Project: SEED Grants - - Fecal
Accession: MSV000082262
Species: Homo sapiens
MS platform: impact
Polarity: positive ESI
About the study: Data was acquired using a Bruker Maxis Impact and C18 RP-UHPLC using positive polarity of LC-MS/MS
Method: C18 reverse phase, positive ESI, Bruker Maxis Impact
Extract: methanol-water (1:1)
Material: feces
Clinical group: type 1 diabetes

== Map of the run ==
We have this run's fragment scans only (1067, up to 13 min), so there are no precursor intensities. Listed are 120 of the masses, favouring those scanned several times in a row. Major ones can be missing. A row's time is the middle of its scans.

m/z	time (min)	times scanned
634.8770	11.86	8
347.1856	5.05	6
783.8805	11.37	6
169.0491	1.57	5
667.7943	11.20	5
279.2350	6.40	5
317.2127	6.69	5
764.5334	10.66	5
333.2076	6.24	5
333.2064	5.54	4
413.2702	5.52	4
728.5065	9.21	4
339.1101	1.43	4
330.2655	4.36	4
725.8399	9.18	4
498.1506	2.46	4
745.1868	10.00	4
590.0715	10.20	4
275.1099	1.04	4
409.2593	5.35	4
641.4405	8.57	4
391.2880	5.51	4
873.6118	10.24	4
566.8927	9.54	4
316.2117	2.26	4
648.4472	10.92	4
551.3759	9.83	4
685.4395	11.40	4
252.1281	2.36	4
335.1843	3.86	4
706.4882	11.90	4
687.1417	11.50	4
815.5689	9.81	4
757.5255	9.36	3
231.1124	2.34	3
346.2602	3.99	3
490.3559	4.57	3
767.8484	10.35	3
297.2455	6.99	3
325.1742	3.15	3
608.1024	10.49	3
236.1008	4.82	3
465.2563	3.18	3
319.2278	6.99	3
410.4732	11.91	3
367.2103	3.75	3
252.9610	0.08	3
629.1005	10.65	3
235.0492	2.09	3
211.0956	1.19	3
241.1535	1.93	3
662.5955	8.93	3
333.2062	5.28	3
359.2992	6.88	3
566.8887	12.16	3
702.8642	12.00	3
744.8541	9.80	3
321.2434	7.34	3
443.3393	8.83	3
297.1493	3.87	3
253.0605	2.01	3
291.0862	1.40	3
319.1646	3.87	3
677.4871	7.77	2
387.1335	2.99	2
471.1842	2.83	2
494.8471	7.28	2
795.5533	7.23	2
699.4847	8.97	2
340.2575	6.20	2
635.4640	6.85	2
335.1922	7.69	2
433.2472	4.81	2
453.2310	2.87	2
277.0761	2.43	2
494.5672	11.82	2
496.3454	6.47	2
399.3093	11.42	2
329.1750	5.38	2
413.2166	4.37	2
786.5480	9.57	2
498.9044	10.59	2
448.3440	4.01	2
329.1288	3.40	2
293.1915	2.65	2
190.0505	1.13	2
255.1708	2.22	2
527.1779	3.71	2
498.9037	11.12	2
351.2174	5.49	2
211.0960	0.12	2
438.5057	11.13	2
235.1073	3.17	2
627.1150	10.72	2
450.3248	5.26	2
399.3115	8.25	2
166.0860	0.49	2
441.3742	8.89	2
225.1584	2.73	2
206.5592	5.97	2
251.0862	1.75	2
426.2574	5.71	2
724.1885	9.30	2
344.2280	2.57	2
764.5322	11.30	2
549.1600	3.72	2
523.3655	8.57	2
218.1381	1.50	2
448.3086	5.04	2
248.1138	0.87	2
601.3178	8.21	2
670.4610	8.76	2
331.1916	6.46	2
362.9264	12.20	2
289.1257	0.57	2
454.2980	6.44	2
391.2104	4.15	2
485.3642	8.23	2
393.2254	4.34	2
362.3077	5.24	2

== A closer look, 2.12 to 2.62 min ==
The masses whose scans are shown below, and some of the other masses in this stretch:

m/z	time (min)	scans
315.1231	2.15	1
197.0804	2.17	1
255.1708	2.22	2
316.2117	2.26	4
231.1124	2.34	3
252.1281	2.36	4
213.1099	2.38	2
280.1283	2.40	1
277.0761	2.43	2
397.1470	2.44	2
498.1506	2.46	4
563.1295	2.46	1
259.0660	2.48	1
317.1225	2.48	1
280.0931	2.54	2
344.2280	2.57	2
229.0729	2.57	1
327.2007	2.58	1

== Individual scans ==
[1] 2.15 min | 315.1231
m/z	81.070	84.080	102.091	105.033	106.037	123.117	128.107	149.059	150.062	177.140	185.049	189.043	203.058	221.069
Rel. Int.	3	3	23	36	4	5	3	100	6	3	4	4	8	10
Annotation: [M+H]+ of C18H18O5, probably Diethylene glycol dibenzoate, O=C(OCCOCCOC(=O)c1ccccc1)c1ccccc1. This scan alone may not settle the call.
Ranked candidates for C18H18O5 [M+H]+:
  0.83 Diethylene glycol dibenzoate, O=C(OCCOCCOC(=O)c1ccccc1)c1ccccc1
  0.17 none of these
Peak formulas, by exact mass:
  149.059 C9H9O2+ (*CCOC(=O)c1ccccc1)
  105.033 C7H5O+ benzoyl

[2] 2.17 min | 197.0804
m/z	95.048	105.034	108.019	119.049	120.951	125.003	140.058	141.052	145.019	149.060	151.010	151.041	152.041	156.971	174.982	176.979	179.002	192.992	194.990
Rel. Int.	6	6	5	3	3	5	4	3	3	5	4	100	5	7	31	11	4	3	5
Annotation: Best ion formula, uncertain: C10H13O4+.
Ranked candidates for C10H12O4 [M+H]+:
  0.29 Ethyl vanillate, CCOC(=O)c1ccc(O)c(OC)c1
  0.71 none of these
Peak formulas, by exact mass:
  151.041 C8H7O3+
  149.060 C9H9O2+
  105.034 C7H5O+
  95.048 C6H7O+

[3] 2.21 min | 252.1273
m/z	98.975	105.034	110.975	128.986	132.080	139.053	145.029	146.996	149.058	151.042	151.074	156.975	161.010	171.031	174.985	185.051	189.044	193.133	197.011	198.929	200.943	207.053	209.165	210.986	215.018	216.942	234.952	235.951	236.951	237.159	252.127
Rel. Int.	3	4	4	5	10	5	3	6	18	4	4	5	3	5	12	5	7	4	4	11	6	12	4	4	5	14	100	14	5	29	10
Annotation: Best ion formula, uncertain: C13H18NO4+. This scan alone may not settle the call. Some main peaks are unassigned, so the spectrum may be mixed.

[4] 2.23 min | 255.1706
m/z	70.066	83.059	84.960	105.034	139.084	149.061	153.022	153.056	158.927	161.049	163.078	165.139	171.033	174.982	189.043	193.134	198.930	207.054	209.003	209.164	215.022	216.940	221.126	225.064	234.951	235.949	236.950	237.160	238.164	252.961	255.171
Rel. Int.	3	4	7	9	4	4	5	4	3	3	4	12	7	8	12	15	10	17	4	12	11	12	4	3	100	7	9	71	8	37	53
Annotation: The ion is C13H23N2O3+. This scan alone may not settle the call. Some main peaks are unassigned, so the spectrum may be mixed.

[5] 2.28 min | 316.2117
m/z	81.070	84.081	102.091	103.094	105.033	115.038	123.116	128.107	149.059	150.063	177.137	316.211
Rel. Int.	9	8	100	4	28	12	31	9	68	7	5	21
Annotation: C16H30NO5+; most likely C16H29NO5 as [M+H]+. No structure assigned. Class: Fatty Acyls.
Ranked candidates for C16H29NO5 [M+H]+:
  0.21 COC(=O)CCC(=O)OCCN1C(C)(C)CC(O)CC1(C)C
  0.06 COC(=O)CCC(=O)OC1CC(C)(C)N(CCO)C(C)(C)C1 (in silico)
  0.73 none of these
Peak formulas, by exact mass:
  316.211 C16H30NO5+ (precursor)
  149.059 C9H9O2+
  128.107 C7H14NO+
  123.116 C9H15+
  115.038 C5H7O3+
  105.033 C7H5O+
  102.091 C5H12NO+
  84.081 C5H10N+
  81.070 C6H9+

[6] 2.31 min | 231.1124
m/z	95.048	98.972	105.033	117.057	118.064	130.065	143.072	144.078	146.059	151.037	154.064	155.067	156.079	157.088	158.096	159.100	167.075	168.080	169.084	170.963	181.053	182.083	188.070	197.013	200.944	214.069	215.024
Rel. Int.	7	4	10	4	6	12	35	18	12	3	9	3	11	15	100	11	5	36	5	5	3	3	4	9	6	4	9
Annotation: C13H14N2O2, [M+H]+: Tetrahydroharman-3-carboxylic acid or an isomer (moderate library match). CC1NC(C(=O)O)Cc2c1[nH]c1ccccc21. Belongs to Alkaloids and derivatives > Harmala alkaloids.
Peak formulas, by exact mass:
  188.070 C11H10NO2+
  168.080 C12H10N+
  158.096 C11H12N+
  154.064 C11H8N+
  146.059 C9H8NO+
  130.065 C9H8N+
  118.064 C8H8N+

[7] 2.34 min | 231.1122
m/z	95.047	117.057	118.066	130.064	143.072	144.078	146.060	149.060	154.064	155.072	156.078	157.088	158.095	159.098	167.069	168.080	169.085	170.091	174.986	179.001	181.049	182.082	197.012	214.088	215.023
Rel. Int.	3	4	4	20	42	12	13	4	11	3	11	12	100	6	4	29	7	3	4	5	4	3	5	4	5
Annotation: Level 2: Tetrahydroharman-3-carboxylic acid | C13H14N2O2 | [M+H]+ | CC1NC(C(=O)O)Cc2c1[nH]c1ccccc21. Class: Alkaloids and derivatives > Harmala alkaloids.
Peak formulas, by exact mass:
  214.088 C13H12NO2+
  168.080 C12H10N+
  158.095 C11H12N+
  154.064 C11H8N+
  146.060 C9H8NO+
  130.064 C9H8N+ indolylmethyl (quinolinium)
  118.066 C8H8N+

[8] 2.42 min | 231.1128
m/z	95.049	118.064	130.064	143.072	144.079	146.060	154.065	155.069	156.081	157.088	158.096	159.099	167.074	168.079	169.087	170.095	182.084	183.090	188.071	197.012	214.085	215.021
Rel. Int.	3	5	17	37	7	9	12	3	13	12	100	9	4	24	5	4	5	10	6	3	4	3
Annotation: Tetrahydroharman-3-carboxylic acid, C13H14N2O2, [M+H]+, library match (level 2). SMILES OC(=O)C1Cc2c([nH]c3ccccc23)C(C)N1. Belongs to Alkaloids and derivatives / Harmala alkaloids.
Peak formulas, by exact mass:
  214.085 C13H12NO2+
  188.071 C11H10NO2+
  170.095 C12H12N+
  168.079 C12H10N+
  158.096 C11H12N+
  156.081 C11H10N+
  154.065 C11H8N+
  146.060 C9H8NO+
  130.064 C9H8N+ indolylmethyl (quinolinium)
  118.064 C8H8N+

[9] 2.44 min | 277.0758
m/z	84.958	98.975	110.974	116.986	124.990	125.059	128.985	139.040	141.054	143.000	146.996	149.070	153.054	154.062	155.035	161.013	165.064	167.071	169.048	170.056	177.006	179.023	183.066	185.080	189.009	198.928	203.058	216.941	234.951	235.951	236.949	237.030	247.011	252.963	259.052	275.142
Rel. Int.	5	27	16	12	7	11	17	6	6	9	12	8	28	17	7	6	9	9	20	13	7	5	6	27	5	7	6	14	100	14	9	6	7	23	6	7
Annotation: Best ion formula, uncertain: C12H13N4O2S+. This scan alone may not settle the call. Some main peaks are unassigned, so the spectrum may be mixed.

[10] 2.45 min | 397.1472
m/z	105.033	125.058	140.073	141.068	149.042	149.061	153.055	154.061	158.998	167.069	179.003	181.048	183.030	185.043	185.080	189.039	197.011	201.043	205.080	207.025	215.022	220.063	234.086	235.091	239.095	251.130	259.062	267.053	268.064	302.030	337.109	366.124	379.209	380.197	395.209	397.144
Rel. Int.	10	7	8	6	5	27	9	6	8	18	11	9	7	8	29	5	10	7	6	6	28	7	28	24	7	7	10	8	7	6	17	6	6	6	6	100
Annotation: C17H26NaO9+; most likely C17H26O9 as [M+Na]+. No structure assigned. This scan alone may not settle the call.
Peak formulas, by exact mass:
  397.144 C17H26NaO9+ (precursor)
  259.062 C14H11O5+
  251.130 C14H19O4+
  239.095 C12H15O5+
  185.043 C6H10NaO5+
  183.030 C8H7O5+
  181.048 C7H10NaO4+
  167.069 C7H12NaO3+
  153.055 C8H9O3+
  149.061 C9H9O2+
  125.058 C5H10NaO2+

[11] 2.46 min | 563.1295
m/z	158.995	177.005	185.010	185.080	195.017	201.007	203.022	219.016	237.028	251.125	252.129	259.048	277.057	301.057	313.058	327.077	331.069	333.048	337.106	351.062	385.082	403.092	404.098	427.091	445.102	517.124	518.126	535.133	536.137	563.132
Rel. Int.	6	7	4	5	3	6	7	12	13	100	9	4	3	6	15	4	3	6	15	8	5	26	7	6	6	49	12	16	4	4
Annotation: Losses from the precursor: CO to 535.133, CH2O2 to 517.124.

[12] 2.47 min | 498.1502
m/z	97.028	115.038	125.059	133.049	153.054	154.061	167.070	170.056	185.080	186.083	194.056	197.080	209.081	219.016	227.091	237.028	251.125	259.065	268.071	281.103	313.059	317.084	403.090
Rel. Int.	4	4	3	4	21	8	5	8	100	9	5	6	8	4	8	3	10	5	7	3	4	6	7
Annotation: Unassigned.

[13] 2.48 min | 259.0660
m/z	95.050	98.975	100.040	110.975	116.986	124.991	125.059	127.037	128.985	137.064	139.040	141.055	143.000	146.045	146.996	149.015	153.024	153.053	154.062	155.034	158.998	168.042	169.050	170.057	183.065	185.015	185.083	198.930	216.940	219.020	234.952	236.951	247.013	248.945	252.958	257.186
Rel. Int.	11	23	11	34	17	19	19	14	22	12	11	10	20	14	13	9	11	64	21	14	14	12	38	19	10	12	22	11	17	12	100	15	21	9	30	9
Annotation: Likely calcium adduct ion: CaC8H17N3O2S+.

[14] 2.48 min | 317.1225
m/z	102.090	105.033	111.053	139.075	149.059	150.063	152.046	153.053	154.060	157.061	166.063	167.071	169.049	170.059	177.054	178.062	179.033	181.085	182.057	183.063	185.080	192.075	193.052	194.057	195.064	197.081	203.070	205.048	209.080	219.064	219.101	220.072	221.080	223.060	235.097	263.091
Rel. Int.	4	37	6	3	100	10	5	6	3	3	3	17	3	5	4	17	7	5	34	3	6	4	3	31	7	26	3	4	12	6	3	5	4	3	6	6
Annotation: Best ion formula, uncertain: C14H21O8+. The call may need more than this one scan.
Peak formulas, by exact mass:
  263.091 C14H15O5+
  235.097 C13H15O4+
  221.080 C12H13O4+
  219.064 C12H11O4+
  209.080 C11H13O4+
  205.048 C11H9O4+
  197.081 C10H13O4+
  195.064 C10H11O4+
  185.080 C9H13O4+
  181.085 C10H13O3+
  167.071 C9H11O3+
  149.059 C9H9O2+
  105.033 C7H5O+

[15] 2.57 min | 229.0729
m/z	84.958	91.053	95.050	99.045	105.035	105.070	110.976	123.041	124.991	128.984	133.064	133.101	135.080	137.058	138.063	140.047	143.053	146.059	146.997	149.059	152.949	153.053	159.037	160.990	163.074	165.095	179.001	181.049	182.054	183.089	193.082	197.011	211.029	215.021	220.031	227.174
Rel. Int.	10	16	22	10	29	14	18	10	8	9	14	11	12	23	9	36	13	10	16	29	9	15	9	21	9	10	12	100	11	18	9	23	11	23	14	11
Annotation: Candidate ion formulas, none certain: C10H13O6+ 0.61. If right, neutral C10H12O6, [M+H]+. Under C10H13O6+: assigned ions: 181.049 C9H9O4+, 153.053 C8H9O3+, 149.059 C9H9O2+, 133.064 C9H9O+, 128.984 C4HO5+, 105.070 C8H9+, 105.035 C7H5O+, 99.045 C5H7O2+, 95.050 C6H7O+, 91.053 C7H7+.

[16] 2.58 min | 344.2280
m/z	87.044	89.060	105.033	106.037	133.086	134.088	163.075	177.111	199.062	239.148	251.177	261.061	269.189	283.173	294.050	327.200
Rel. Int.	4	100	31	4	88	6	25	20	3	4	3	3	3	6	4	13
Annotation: [M+NH4]+ of C14H30O8: heptaethylene glycol, OCCOCCOCCOCCOCCOCCOCCO. Class: Organooxygen compounds.
Ranked candidates for C14H30O8 [M+NH4]+:
  0.91 heptaethylene glycol, OCCOCCOCCOCCOCCOCCOCCO
  0.09 none of these
Peak formulas, by exact mass:
  327.200 C14H31O8+
  283.173 C12H27O7+ (*OCCOCCOCCOCCOCCOCCO)
  239.148 C10H23O6+ (*OCCOCCOCCOCCOCCO)
  177.111 C8H17O4+ (*CCOCCOCCOCCO)
  163.075 C10H11O2+
  133.086 C6H13O3+ (*CCOCCOCCO)
  105.033 C7H5O+
  89.060 C4H9O2+ (*CCOCCO)
  87.044 C4H7O2+

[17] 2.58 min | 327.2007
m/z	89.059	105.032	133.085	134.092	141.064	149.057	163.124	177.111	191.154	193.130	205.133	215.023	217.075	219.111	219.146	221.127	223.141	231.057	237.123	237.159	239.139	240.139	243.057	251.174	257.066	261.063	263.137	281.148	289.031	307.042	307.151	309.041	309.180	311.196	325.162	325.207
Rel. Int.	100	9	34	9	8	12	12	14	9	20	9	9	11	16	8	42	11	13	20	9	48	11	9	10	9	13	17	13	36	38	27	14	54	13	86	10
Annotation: Elutes with scan 16, and together they fit one molecule, C14H30O8, as [M+NH4]+ there and [M+H]+ here. [M+H]+ of C14H30O8, probably heptaethylene glycol, OCCOCCOCCOCCOCCOCCOCCO. Some main peaks are unassigned, so the spectrum may be mixed.

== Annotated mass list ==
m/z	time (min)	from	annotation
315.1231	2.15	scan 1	likely Diethylene glycol dibenzoate, C18H18O5 [M+H]+, usually a lab contaminant
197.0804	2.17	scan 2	tentatively C10H13O4+
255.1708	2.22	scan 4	probably C13H23N2O3+ (the spectrum may be mixed)
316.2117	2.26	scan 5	probably C16H29NO5 [M+H]+
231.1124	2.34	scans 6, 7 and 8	putatively Tetrahydroharman-3-carboxylic acid, C13H14N2O2 [M+H]+
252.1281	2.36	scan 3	tentatively C13H18NO4+ (the spectrum may be mixed)
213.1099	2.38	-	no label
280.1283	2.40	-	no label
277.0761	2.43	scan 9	tentatively C12H13N4O2S+ (the spectrum may be mixed)
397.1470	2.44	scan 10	probably C17H26O9 [M+Na]+
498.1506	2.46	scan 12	no label
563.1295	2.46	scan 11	no label
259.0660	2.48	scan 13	probably a calcium adduct ion
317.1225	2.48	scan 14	tentatively C14H21O8+
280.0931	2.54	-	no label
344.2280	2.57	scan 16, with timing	probably [M+NH4]+ of the molecule that gives 327.2007 (likely heptaethylene glycol), usually a lab contaminant
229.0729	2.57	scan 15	no label
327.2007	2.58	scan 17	likely heptaethylene glycol, C14H30O8 [M+H]+ (the spectrum may be mixed), usually a lab contaminant

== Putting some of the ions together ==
- At 2.58 min, 2 masses probably come from one molecule, likely heptaethylene glycol (C14H30O8), usually a lab contaminant: 327.2007 [M+H]+ and 344.2280 [M+NH4]+.